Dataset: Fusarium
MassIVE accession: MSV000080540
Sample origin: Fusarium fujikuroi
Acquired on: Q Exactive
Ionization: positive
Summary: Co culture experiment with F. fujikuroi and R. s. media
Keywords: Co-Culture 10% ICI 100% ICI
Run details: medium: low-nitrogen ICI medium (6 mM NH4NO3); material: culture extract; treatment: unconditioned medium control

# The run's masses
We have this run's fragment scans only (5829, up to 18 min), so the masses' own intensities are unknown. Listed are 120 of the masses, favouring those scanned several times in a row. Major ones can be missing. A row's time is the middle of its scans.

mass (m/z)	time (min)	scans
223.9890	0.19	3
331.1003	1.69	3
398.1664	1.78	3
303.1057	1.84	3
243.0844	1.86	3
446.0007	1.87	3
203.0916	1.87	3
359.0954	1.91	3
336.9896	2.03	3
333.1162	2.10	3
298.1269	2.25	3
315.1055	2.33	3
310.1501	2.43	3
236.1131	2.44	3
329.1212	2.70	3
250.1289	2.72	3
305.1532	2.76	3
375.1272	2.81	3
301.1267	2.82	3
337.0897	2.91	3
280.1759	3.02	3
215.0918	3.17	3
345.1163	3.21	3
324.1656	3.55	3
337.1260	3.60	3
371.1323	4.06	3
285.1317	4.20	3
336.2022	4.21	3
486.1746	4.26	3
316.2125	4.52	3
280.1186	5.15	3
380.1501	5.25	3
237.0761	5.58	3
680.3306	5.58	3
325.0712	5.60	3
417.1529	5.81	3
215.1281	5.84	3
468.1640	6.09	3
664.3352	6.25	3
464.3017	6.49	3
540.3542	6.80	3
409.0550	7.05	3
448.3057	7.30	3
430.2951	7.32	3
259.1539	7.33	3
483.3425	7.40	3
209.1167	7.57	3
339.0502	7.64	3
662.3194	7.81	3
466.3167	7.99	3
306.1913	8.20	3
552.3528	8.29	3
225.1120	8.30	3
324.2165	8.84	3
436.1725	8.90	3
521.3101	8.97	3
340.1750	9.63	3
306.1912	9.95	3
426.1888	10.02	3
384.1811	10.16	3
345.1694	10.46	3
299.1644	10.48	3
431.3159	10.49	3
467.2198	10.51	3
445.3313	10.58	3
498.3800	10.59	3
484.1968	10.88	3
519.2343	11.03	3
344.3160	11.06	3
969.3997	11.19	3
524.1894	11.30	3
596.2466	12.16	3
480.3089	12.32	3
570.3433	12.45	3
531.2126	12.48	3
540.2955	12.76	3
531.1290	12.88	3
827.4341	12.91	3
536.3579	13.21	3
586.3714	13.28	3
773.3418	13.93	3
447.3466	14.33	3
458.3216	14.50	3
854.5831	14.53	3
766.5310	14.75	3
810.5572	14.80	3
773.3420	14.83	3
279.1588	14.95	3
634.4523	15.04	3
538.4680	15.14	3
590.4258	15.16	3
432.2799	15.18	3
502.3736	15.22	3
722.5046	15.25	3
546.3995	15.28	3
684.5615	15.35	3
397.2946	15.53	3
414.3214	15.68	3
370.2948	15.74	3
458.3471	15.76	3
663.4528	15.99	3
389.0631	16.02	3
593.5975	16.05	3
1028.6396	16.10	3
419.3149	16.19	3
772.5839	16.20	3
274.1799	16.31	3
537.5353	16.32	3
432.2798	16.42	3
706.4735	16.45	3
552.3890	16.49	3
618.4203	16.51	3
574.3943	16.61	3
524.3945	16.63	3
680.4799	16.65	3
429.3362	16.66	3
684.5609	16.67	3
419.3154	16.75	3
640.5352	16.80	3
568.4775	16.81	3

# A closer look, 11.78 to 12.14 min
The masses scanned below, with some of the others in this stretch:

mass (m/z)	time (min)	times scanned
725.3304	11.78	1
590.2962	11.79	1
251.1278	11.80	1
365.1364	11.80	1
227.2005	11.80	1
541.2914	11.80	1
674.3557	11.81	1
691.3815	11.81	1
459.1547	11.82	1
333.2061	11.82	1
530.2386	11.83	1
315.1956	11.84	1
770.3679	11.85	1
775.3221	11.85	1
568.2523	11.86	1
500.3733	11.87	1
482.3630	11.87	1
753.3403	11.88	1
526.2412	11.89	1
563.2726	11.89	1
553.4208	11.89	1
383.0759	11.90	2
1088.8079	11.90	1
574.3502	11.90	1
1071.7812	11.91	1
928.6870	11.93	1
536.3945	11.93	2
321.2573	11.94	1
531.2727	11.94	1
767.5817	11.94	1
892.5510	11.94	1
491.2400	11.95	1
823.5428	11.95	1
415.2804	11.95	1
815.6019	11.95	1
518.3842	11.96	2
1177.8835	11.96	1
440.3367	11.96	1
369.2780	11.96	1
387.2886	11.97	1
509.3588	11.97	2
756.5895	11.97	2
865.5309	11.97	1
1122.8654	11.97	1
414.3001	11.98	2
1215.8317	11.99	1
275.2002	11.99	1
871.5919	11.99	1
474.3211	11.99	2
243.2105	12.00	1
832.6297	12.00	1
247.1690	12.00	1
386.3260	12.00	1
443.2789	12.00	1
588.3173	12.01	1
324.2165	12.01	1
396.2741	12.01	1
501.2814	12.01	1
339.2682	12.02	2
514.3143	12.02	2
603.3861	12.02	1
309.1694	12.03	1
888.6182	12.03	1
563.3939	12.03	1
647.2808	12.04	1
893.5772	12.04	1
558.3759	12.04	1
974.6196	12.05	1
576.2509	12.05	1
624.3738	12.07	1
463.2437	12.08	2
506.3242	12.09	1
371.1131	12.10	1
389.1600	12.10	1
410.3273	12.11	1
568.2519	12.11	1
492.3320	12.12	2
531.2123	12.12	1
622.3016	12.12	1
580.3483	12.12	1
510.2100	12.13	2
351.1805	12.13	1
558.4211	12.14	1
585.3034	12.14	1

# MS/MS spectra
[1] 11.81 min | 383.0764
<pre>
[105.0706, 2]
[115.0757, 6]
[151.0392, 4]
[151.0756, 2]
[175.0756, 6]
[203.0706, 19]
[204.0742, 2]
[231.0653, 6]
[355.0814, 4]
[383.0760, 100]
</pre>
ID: Best ion formula, uncertain: C20H15O8+. Confidence 0.58.
Peak assignments: 383.0760 C20H15O8+ (precursor); 355.0814 C19H15O7+ loss of CO; 231.0653 C13H11O4+; 203.0706 C12H11O3+; 151.0392 C8H7O3+; 105.0706 C8H9+

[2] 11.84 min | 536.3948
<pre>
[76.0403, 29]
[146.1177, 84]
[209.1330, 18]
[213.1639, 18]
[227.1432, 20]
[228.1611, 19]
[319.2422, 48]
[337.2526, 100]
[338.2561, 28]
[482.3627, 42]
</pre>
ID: Composition C31H54NO6+; not identified further.

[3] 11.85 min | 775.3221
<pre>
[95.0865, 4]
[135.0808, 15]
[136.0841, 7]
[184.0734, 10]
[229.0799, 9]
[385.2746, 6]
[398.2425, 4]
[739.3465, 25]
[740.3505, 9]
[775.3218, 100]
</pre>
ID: Losses from the precursor: HCl to 739.3465. Small ions: 135.0808 C9H11O+, 95.0865 C7H11+.

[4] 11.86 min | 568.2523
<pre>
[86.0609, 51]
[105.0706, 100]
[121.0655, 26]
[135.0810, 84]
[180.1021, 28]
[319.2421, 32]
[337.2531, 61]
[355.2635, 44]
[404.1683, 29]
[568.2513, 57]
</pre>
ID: Ranked ion formulas (unconfirmed): C24H43NO12P+, score 0.20. Small ions: 135.0810 C9H11O+, 121.0655 C8H9O+, 105.0706 C8H9+, 86.0609 C4H8NO+.

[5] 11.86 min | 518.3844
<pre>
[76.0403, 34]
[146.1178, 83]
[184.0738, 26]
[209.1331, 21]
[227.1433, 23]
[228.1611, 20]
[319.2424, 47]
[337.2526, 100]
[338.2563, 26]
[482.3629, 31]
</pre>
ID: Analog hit: Ile-CA | CCC(C)C(NC(=O)CCC(C)C1CCC2C3C(O)CC4CC(O)CCC4(C)C3CC(O)C12C)C(=O)O | [M+H-H2O]+ | delta +14.0157 | +CH2. That gives C31H52NO5+. Reads as one more CH2 (methylated form or homolog). The formula is firmer than the structure.
Peak assignments: 482.3629 C31H48NO3+ loss of 2 H2O; 228.1611 C12H22NO3+; 227.1433 C16H19O+; 209.1331 C16H17+; 146.1178 C7H16NO2+

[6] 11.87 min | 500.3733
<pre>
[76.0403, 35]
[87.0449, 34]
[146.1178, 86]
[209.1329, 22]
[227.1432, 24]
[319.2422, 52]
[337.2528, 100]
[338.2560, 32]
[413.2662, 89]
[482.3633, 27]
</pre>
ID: Best ion formula, uncertain: C31H50NO4+. Confidence 0.77. Class: Steroids and steroid derivatives.
Peak assignments: 482.3633 C31H48NO3+ loss of H2O; 337.2528 C24H33O+; 227.1432 C16H19O+; 209.1329 C16H17+; 146.1178 C7H16NO2+; 87.0449 C4H7O2+; 76.0403 C2H6NO2+

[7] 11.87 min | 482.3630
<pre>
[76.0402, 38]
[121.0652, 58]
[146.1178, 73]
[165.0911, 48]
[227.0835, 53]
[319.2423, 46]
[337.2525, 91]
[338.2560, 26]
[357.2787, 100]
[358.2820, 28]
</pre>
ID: Best ion formula, uncertain: C31H48NO3+. Another ion of the same compound would help confirm this. Confidence 0.75.
Peak assignments: 357.2787 C24H37O2+; 337.2525 C24H33O+; 319.2423 C24H31+; 165.0911 C10H13O2+; 146.1178 C7H16NO2+; 121.0652 C8H9O+; 76.0402 C2H6NO2+

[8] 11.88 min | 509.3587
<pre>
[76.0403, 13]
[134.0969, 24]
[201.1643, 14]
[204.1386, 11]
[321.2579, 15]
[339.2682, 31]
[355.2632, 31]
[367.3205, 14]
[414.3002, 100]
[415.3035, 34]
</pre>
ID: C28H49N2O6+; most likely C28H45NO6 as [M+NH4]+. No structure assigned. Confidence 0.96. Class: Steroids and steroid derivatives.
Possible structures for C28H45NO6 [M+NH4]+ (probability): CC(=O)OC1CCC2(C)C(C1)CC(O)C1C2CCC2(C)C(C(C)CCC(=O)NCC(=O)O)CCC12 (in silico) (0.10); CC(=O)OC1CC2CC(O)CCC2(C)C2CCC3(C)C(C(C)CCC(=O)NCC(=O)O)CCC3C12 (in silico) (0.03); none of these (0.87)
Peak assignments: 414.3002 C26H40NO3+; 367.3205 C23H43O3+; 204.1386 C13H18NO+; 201.1643 C15H21+; 134.0969 C9H12N+; 76.0403 C2H6NO2+

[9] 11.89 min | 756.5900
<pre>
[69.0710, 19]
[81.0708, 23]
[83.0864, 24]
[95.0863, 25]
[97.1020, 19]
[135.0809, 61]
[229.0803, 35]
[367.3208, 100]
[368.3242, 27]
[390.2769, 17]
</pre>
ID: C43H83NO7P+; most likely C43H82NO7P as [M+H]+. No structure assigned. Confidence 0.95. Class: Glycerophospholipids.
Peak assignments: 390.2769 C20H41NO4P+; 367.3208 C23H43O3+; 135.0809 C9H11O+; 97.1020 C7H13+; 95.0863 C7H11+; 83.0864 C6H11+; 81.0708 C6H9+; 69.0710 C5H9+

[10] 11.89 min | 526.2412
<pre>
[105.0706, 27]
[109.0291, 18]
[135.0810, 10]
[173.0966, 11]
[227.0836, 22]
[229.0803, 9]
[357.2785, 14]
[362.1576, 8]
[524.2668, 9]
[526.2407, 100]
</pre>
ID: Ranked ion formulas (unconfirmed): C22H41NO11P+, score 0.23. Small ions: 135.0810 C9H11O+, 109.0291 C6H5O2+, 105.0706 C8H9+.

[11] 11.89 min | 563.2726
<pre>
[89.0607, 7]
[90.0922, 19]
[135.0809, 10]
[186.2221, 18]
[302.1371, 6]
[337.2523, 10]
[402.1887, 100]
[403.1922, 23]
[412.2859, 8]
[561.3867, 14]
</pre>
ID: Small ions: 135.0809 C9H11O+, 90.0922 C4H12NO+, 89.0607 C4H9O2+.

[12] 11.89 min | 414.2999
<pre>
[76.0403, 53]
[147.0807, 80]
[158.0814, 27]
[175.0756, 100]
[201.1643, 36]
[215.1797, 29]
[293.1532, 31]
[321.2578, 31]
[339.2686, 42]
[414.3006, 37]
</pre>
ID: Tentatively Glycoursodeoxycholic acid, CC(CCC(=O)NCC(=O)O)C1CCC2C3C(O)CC4CC(O)CCC4(C)C3CCC12C (C26H43NO5, [M+H-2H2O]+). Confidence 0.61. Class: Steroids and steroid derivatives.
Possible structures (probability): Glycoursodeoxycholic acid, CC(CCC(=O)NCC(=O)O)C1CCC2C3C(O)CC4CC(O)CCC4(C)C3CCC12C as [M+H-2H2O]+ (0.61); Glycohyodeoxycholic acid, CC(CCC(=O)NCC(=O)O)C1CCC2C3CC(O)C4CC(O)CCC4(C)C3CCC12C as [M+H-2H2O]+ (0.11); CC(CCC(=O)NCC(=O)O)C1CCC2C3CC=C4CC(O)CCC4(C)C3CCC12C as [M+H-H2O]+ (0.05); none of these (0.23)
Peak assignments: 414.3006 C26H40NO3+ (precursor); 339.2686 C24H35O+ loss of C2H5NO2; 321.2578 C24H33+ loss of C2H7NO3; 215.1797 C16H23+; 201.1643 C15H21+; 175.0756 C11H11O2+; 158.0814 C7H12NO3+; 147.0807 C10H11O+; 76.0403 C2H6NO2+

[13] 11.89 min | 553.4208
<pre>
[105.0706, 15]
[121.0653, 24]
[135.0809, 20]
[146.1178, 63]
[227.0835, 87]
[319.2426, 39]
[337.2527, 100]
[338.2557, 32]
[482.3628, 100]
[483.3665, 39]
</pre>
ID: C31H57N2O6+; most likely C31H53NO6 as [M+NH4]+. No structure assigned.

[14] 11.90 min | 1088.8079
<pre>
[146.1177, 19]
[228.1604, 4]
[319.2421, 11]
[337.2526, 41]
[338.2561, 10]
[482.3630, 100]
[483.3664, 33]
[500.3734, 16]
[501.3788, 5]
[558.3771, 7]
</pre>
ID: Elutes with scan 13, and together they fit one molecule, C31H53NO6, as [M+NH4]+ there and [2M+NH4]+ here. That would make the ion C62H110N3O12+.
Peak assignments: 482.3630 C31H48NO3+; 337.2526 C24H33O+; 319.2421 C24H31+; 228.1604 C12H22NO3+; 146.1177 C7H16NO2+

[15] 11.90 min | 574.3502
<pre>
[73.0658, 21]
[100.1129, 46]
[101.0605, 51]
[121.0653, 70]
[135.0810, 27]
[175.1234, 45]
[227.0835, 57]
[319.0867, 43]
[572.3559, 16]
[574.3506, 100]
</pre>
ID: Elutes with scan 13, and together they fit one molecule, C31H53NO6, as [M+NH4]+ there and [M+K]+ here. That would make the ion C31H53KNO6+.
Peak assignments: 574.3506 C31H53KNO6+ (precursor); 227.0835 C13H16KO+; 135.0810 C9H11O+; 121.0653 C8H9O+; 101.0605 C5H9O2+; 100.1129 C6H14N+; 73.0658 C4H9O+

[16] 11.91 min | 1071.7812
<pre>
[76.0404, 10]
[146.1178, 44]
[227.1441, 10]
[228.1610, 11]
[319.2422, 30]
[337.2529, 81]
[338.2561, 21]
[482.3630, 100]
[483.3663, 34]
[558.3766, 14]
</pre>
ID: Comes out with scan 13, and the two masses fit one molecule, C31H53NO6, as [M+NH4]+ there and [2M+H]+ here. So this ion is probably C62H107N2O12+.
Peak assignments: 482.3630 C31H48NO3+; 337.2529 C24H33O+; 319.2422 C24H31+; 228.1610 C12H22NO3+; 227.1441 C16H19O+; 146.1178 C7H16NO2+; 76.0404 C2H6NO2+

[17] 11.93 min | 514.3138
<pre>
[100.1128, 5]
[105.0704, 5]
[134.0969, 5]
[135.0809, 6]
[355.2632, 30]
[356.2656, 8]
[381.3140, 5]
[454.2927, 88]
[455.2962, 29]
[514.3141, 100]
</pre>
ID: Comes out with scan 8, and together they fit one molecule, C28H45NO6, as [M+NH4]+ there and [M+Na]+ here. That would make the ion C28H45NNaO6+.
Peak assignments: 514.3141 C28H45NNaO6+ (precursor); 454.2927 C26H41NNaO4+ loss of C2H4O2; 381.3140 C25H42NaO+; 135.0809 C9H11O+; 134.0969 C9H12N+; 105.0704 C8H9+; 100.1128 C6H14N+

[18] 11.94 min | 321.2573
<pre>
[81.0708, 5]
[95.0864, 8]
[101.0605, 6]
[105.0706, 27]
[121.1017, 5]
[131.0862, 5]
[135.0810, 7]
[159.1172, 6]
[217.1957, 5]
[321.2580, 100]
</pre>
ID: Best ion formula, uncertain: C24H33+. May be an in-source fragment. Confidence 0.76.
Peak assignments: 321.2580 C24H33+ (precursor); 217.1957 C16H25+; 159.1172 C12H15+; 131.0862 C10H11+; 121.1017 C9H13+; 105.0706 C8H9+; 95.0864 C7H11+; 81.0708 C6H9+

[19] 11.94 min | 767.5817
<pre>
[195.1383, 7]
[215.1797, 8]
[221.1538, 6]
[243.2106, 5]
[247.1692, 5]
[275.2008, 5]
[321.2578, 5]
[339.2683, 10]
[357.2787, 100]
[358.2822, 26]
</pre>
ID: [M+H]+ of C48H78O7; a weak lead is CC(CCC(=O)OC1CCC2(C)C(CCC3C2CC(O)C2(C)C(C(C)CCC(=O)O)CCC32)C1)C1CCC2C3CCC4CC(O)CCC4(C)C3CC(O)C12C or something close to it. Confidence 0.51.
Peak assignments: 357.2787 C24H37O2+; 339.2683 C24H35O+; 321.2578 C24H33+; 275.2008 C18H27O2+; 247.1692 C16H23O2+; 243.2106 C18H27+; 221.1538 C14H21O2+; 215.1797 C16H23+; 195.1383 C12H19O2+

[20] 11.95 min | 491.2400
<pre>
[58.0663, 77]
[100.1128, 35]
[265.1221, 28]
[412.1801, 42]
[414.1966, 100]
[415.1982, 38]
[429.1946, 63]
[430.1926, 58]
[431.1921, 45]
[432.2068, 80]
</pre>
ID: Best ion formula, uncertain: C25H35N2O8+. The call may need more than this one scan.

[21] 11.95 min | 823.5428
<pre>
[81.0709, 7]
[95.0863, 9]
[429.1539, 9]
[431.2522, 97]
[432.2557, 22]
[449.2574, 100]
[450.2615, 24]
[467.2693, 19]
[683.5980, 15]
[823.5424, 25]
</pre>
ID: Small ions: 95.0863 C7H11+, 81.0709 C6H9+.

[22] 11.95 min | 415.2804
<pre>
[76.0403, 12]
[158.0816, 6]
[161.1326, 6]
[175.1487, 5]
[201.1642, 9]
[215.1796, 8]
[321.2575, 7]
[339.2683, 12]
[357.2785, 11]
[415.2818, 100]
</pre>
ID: Best ion formula, uncertain: C24H40NaO4+. Confidence 0.69.
Peak assignments: 415.2818 C24H40NaO4+ (precursor); 215.1796 C16H23+; 201.1642 C15H21+; 175.1487 C13H19+; 161.1326 C12H17+

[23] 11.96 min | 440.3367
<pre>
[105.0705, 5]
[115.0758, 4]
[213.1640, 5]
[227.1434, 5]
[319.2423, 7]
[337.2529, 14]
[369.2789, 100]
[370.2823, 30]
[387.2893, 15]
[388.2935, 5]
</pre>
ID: [M+NH4]+ of C25H42O5; probably Cholic Acid, Methyl Ester, COC(=O)CCC(C)C1CCC2C3C(O)CC4CC(O)CCC4(C)C3CC(O)C12C or a near isomer. Confidence 0.90. Class: Steroids and steroid derivatives.
Possible structures for C25H42O5 [M+NH4]+ (probability): Cholic Acid, Methyl Ester, COC(=O)CCC(C)C1CCC2C3C(O)CC4CC(O)CCC4(C)C3CC(O)C12C (0.27); CC(CC(C)C1CCC2C3C(O)CC4CC(O)CCC4(C)C3CC(O)C12C)C(=O)O (0.06); COC(=O)CCC(C)C1CC(O)C2C3C(O)CC4CC(O)CCC4(C)C3CCC12C (0.03); none of these (0.64)
Peak assignments: 387.2893 C25H39O3+ loss of 2 H2O + NH3; 369.2789 C25H37O2+; 337.2529 C24H33O+; 227.1434 C16H19O+; 213.1640 C16H21+; 115.0758 C6H11O2+; 105.0705 C8H9+

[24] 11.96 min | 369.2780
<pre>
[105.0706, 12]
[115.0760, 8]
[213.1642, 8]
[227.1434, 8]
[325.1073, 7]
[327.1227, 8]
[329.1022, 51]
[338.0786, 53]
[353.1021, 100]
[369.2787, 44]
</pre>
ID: Composition C25H37O2+; not identified further. A better scan would help confirm this. Some main peaks are unassigned, so the spectrum may be mixed.

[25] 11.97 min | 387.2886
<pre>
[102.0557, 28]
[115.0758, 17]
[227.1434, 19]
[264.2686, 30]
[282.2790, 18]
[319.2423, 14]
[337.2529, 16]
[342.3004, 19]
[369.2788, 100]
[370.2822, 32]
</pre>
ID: Comes out with scan 23, and the two masses fit one molecule, C25H42O5, as [M+NH4]+ there and [M+H-2H2O]+ here. [M+H-2H2O]+ of C25H42O5; probably Cholic Acid, Methyl Ester, COC(=O)CCC(C)C1CCC2C3C(O)CC4CC(O)CCC4(C)C3CC(O)C12C or a near isomer. Confidence 0.76.
Possible structures for C25H42O5 [M+H-2H2O]+ (probability): Cholic Acid, Methyl Ester, COC(=O)CCC(C)C1CCC2C3C(O)CC4CC(O)CCC4(C)C3CC(O)C12C (0.13); none of these (0.87)
Peak assignments: 369.2788 C25H37O2+ loss of H2O; 337.2529 C24H33O+; 319.2423 C24H31+; 227.1434 C16H19O+; 115.0758 C6H11O2+

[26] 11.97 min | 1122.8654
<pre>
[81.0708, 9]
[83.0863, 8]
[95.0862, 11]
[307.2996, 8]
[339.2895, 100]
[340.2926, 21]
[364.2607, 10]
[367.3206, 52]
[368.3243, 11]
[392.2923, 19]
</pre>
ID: Small ions: 95.0862 C7H11+, 83.0863 C6H11+, 81.0708 C6H9+.

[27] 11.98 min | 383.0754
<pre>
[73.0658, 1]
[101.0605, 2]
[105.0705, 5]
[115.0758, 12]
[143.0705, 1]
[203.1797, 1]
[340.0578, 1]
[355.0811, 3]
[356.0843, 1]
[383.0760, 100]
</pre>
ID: Best ion formula, uncertain: C20H15O8+. Another ion of the same compound would help confirm this.

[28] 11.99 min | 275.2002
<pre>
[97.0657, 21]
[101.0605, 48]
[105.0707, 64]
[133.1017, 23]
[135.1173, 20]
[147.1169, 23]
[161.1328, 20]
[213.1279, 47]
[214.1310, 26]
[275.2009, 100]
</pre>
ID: Composition C18H27O2+; not identified further. Confidence 0.99.
Peak assignments: 275.2009 C18H27O2+ (precursor); 213.1279 C15H17O+; 161.1328 C12H17+; 147.1169 C11H15+; 135.1173 C10H15+; 133.1017 C10H13+; 105.0707 C8H9+; 101.0605 C5H9O2+; 97.0657 C6H9O+

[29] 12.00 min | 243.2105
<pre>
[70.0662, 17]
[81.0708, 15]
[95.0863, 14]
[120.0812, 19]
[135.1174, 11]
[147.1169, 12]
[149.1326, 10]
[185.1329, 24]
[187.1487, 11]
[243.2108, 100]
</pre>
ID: Losses from the precursor: C4H8 to 187.1487. Small ions: 149.1326 C11H17+, 147.1169 C11H15+, 135.1174 C10H15+, 95.0863 C7H11+, 81.0708 C6H9+.

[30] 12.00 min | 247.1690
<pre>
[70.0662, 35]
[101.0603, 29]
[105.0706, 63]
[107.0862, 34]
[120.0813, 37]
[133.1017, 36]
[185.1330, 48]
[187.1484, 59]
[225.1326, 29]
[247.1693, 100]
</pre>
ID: Losses from the precursor: C2H4O2 to 187.1484. Small ions: 133.1017 C10H13+, 107.0862 C8H11+, 105.0706 C8H9+, 101.0603 C5H9O2+.

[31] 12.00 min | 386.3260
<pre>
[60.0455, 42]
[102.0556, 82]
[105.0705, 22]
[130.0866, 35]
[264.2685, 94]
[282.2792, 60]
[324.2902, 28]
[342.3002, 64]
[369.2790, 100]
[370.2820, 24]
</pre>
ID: Composition C22H44NO4+; not identified further. Confidence 1.00.
Peak assignments: 342.3002 C20H40NO3+ loss of C2H4O; 324.2902 C20H38NO2+ loss of C2H6O2; 282.2792 C18H36NO+; 264.2685 C18H34N+; 130.0866 C6H12NO2+; 105.0705 C8H9+; 102.0556 C4H8NO2+; 60.0455 C2H6NO+

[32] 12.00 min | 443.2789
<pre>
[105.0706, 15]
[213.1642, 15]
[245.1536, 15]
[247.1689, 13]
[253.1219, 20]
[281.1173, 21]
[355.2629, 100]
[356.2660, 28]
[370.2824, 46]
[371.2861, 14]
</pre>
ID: Best ion formula, uncertain: C27H39O5+. Another ion of the same compound would help confirm this. Confidence 0.72.
Peak assignments: 355.2629 C24H35O2+ loss of C3H4O3; 253.1219 C17H17O2+; 247.1689 C16H23O2+; 245.1536 C16H21O2+; 213.1642 C16H21+; 105.0706 C8H9+

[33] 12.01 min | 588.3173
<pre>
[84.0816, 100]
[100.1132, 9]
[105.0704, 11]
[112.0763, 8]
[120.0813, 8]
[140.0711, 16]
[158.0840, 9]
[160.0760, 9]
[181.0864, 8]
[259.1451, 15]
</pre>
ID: C33H42N5O5+; most likely C33H41N5O5 as [M+H]+. No structure assigned. Confidence 0.91.
Peak assignments: 259.1451 C15H19N2O2+; 181.0864 C10H13O3+; 160.0760 C10H10NO+; 140.0711 C7H10NO2+; 120.0813 C8H10N+; 112.0763 C6H10NO+; 105.0704 C8H9+; 100.1132 C6H14N+; 84.0816 C5H10N+

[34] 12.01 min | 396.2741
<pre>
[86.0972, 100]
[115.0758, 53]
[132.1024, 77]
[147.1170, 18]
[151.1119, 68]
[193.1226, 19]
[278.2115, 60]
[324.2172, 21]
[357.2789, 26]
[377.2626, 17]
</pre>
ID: C22H38NO5+; most likely C22H37NO5 as [M+H]+. No structure assigned. Confidence 0.89.
Peak assignments: 324.2172 C18H30NO4+ loss of C4H8O; 278.2115 C17H28NO2+; 193.1226 C12H17O2+; 151.1119 C10H15O+; 147.1170 C11H15+; 132.1024 C6H14NO2+; 115.0758 C6H11O2+; 86.0972 C5H12N+

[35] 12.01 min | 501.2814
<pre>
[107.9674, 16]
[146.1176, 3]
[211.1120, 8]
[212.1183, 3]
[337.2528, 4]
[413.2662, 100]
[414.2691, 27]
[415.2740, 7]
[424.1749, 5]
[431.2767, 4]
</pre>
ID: Best ion formula, uncertain: C27H42NaO7+. Confidence 0.64.
Possible structures for C27H42O7 [M+Na]+ (probability): CC(=O)C(=O)OC1CCC2(C)C(C1)CC(O)C1C2CC(O)C2(C)C(C(C)CCC(=O)O)CCC12 (0.18); none of these (0.82)
Peak assignments: 431.2767 C24H40NaO5+ loss of C3H2O2; 413.2662 C24H38NaO4+ loss of C3H4O3; 211.1120 C15H15O+

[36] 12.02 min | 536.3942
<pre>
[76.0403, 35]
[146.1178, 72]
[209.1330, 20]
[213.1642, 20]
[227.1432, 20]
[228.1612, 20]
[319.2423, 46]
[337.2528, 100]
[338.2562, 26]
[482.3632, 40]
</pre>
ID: Comes out with scan 13, and the two masses fit one molecule, C31H53NO6, as [M+NH4]+ there and [M+H]+ here. The ion is then C31H54NO6+.

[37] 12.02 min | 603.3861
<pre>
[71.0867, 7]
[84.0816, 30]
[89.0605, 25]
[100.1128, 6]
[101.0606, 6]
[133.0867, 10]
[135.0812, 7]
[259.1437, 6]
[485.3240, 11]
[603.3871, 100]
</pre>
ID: Small ions: 135.0812 C9H11O+, 133.0867 C6H13O3+, 101.0606 C5H9O2+, 100.1128 C6H14N+, 89.0605 C4H9O2+, 84.0816 C5H10N+.

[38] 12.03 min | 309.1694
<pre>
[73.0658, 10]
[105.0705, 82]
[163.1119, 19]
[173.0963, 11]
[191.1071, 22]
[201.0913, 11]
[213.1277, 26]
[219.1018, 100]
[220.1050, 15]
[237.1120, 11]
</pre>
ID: C17H25O5+; most likely C17H24O5 as [M+H]+. No structure assigned. Confidence 0.79.
Peak assignments: 237.1120 C13H17O4+ loss of C4H8O; 219.1018 C13H15O3+ loss of C4H10O2; 213.1277 C15H17O+; 191.1071 C12H15O2+; 173.0963 C12H13O+; 163.1119 C11H15O+; 105.0705 C8H9+; 73.0658 C4H9O+

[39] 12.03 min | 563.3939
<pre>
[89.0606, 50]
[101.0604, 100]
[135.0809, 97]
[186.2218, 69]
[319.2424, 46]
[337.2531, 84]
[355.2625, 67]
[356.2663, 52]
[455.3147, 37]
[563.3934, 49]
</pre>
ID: Best ion formula, uncertain: C33H55O7+. Confidence 0.84.
Peak assignments: 563.3934 C33H55O7+ (precursor); 135.0809 C9H11O+; 101.0604 C5H9O2+

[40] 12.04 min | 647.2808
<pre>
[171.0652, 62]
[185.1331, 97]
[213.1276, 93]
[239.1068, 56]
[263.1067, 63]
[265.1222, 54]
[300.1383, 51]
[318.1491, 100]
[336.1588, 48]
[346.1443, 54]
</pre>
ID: Ranked ion formulas (unconfirmed): C32H43N2O12+, score 0.22.

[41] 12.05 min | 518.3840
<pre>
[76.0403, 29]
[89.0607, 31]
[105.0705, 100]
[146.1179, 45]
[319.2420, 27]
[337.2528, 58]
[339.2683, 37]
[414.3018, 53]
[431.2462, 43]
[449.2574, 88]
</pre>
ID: Comes out with scan 13, and together they fit one molecule, C31H53NO6, as [M+NH4]+ there and [M+H-H2O]+ here. The ion is then C31H52NO5+.
Peak assignments: 414.3018 C26H40NO3+; 339.2683 C24H35O+; 146.1179 C7H16NO2+; 105.0705 C8H9+; 76.0403 C2H6NO2+

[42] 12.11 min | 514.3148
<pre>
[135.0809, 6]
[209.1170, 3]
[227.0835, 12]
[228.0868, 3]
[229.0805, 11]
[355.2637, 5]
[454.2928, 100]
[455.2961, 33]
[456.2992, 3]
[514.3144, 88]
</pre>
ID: This mass peaks at the same time as that of scan 8, and together they fit one molecule, C28H45NO6, as [M+NH4]+ there and [M+Na]+ here. So this ion is probably C28H45NNaO6+.
Peak assignments: 514.3144 C28H45NNaO6+ (precursor); 454.2928 C26H41NNaO4+ loss of C2H4O2; 355.2637 C24H35O2+; 135.0809 C9H11O+

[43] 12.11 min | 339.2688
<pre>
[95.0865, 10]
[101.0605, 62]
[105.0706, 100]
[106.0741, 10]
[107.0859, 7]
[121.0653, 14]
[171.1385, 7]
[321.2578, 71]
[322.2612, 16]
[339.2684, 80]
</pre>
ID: Best ion formula, uncertain: C24H35O+. May be an in-source fragment. Confidence 0.86.
Peak assignments: 339.2684 C24H35O+ (precursor); 321.2578 C24H33+ loss of H2O; 121.0653 C8H9O+; 107.0859 C8H11+; 105.0706 C8H9+; 95.0865 C7H11+

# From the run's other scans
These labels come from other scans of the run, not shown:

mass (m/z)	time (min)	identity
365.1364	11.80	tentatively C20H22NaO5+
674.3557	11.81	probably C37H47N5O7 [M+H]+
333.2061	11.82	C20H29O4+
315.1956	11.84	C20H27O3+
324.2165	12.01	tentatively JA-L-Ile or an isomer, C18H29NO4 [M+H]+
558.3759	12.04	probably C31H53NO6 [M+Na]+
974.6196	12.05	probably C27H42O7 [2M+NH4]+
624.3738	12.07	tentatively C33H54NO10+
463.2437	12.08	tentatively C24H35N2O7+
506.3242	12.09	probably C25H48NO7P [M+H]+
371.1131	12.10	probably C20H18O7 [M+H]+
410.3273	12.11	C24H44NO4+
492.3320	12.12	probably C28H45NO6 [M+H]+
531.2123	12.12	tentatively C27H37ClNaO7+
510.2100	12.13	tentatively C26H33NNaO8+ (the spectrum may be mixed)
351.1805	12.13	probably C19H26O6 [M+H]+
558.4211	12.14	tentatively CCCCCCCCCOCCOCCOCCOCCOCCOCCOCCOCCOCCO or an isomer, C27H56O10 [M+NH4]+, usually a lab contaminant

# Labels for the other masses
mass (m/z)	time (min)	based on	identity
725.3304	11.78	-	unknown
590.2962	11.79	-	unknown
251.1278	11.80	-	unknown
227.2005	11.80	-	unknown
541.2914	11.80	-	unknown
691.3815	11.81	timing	probably [M+NH4]+ of the molecule that gives 674.3557 (C37H47N5O7)
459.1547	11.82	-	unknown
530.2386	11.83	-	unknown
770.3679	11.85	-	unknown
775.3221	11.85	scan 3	unknown
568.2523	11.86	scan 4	unknown
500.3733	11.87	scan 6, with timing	probably [M+H-2H2O]+ of the molecule that gives 553.4208 (C31H53NO6)
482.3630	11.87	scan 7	tentatively C31H48NO3+
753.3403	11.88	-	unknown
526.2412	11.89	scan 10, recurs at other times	unknown (perhaps background, or a peak's tail)
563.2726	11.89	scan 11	unknown
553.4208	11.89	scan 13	probably C31H53NO6 [M+NH4]+
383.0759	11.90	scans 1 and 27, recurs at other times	tentatively C20H15O8+ (perhaps background, or a peak's tail)
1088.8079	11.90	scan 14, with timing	probably [2M+NH4]+ of the molecule that gives 553.4208 (C31H53NO6)
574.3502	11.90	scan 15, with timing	probably [M+K]+ of the molecule that gives 553.4208 (C31H53NO6)
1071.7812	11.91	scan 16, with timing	probably [2M+H]+ of the molecule that gives 553.4208 (C31H53NO6)
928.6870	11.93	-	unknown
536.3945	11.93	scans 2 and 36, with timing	probably [M+H]+ of the molecule that gives 553.4208 (C31H53NO6)
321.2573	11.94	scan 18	tentatively C24H33+
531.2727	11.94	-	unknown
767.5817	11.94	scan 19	tentatively CC(CCC(=O)OC1CCC2(C)C(CCC3C2CC(O)C2(C)C(C(C)CCC(=O)O)CCC32)C1)C1CCC2C3CCC4CC(O)CCC4(C)C3CC(O)C12C or an isomer, C48H78O7 [M+H]+
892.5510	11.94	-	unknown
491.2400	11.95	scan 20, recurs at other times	tentatively C25H35N2O8+ (perhaps background, or a peak's tail)
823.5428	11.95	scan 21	unknown
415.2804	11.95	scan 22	tentatively C24H40NaO4+
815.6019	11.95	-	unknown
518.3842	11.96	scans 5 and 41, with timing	probably [M+H-H2O]+ of the molecule that gives 553.4208 (C31H53NO6)
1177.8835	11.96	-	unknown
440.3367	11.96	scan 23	likely Cholic Acid, Methyl Ester or an isomer, C25H42O5 [M+NH4]+
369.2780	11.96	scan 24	probably C25H37O2+ (the spectrum may be mixed)
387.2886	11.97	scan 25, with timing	probably [M+H-2H2O]+ of the molecule that gives 440.3367 (likely Cholic Acid, Methyl Ester or an isomer)
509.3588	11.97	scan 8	probably C28H45NO6 [M+NH4]+
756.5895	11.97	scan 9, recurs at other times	probably C43H82NO7P [M+H]+ (perhaps background, or a peak's tail)
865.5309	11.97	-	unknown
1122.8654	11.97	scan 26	unknown
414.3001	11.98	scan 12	tentatively Glycoursodeoxycholic acid, C26H43NO5 [M+H-2H2O]+
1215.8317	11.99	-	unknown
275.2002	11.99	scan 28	C18H27O2+
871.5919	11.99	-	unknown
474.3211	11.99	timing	probably [M+H-H2O]+ of the molecule that gives 509.3588 (C28H45NO6)
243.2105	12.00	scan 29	unknown
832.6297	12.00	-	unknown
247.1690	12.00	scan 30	unknown
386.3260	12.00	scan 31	C22H44NO4+
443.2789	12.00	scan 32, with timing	probably [M+H-2H2O]+ of the molecule that gives 974.6196 (C27H42O7)
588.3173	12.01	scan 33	probably C33H41N5O5 [M+H]+
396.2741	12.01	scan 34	probably C22H37NO5 [M+H]+
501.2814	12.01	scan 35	tentatively C27H42NaO7+
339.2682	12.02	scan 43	tentatively C24H35O+
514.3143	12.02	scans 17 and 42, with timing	probably [M+Na]+ of the molecule that gives 509.3588 (C28H45NO6)
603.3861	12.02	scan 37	unknown
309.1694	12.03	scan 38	probably C17H24O5 [M+H]+
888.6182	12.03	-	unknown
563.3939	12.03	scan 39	tentatively C33H55O7+
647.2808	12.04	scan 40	unknown
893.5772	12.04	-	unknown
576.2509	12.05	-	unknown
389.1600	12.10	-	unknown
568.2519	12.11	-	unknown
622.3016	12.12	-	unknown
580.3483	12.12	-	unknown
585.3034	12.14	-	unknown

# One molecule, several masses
- At 11.81 min, 2 masses probably come from one molecule, C37H47N5O7: 674.3557 [M+H]+ and 691.3815 [M+NH4]+.
- At 11.89 min, 7 masses probably come from one molecule, C31H53NO6: 553.4208 [M+NH4]+, 536.3945 [M+H]+, 574.3502 [M+K]+, 518.3842 [M+H-H2O]+, 500.3733 [M+H-2H2O]+, 1071.7812 [2M+H]+ and 1088.8079 [2M+NH4]+.
- At 11.96 min, 2 masses probably come from one molecule, likely Cholic Acid, Methyl Ester or an isomer (C25H42O5): 440.3367 [M+NH4]+ and 387.2886 [M+H-2H2O]+.
- At 11.97 min, 3 masses probably come from one molecule, C28H45NO6: 509.3588 [M+NH4]+, 514.3143 [M+Na]+ and 474.3211 [M+H-H2O]+.
- At 12.05 min, 2 masses probably come from one molecule, C27H42O7: 974.6196 [2M+NH4]+ and 443.2789 [M+H-2H2O]+.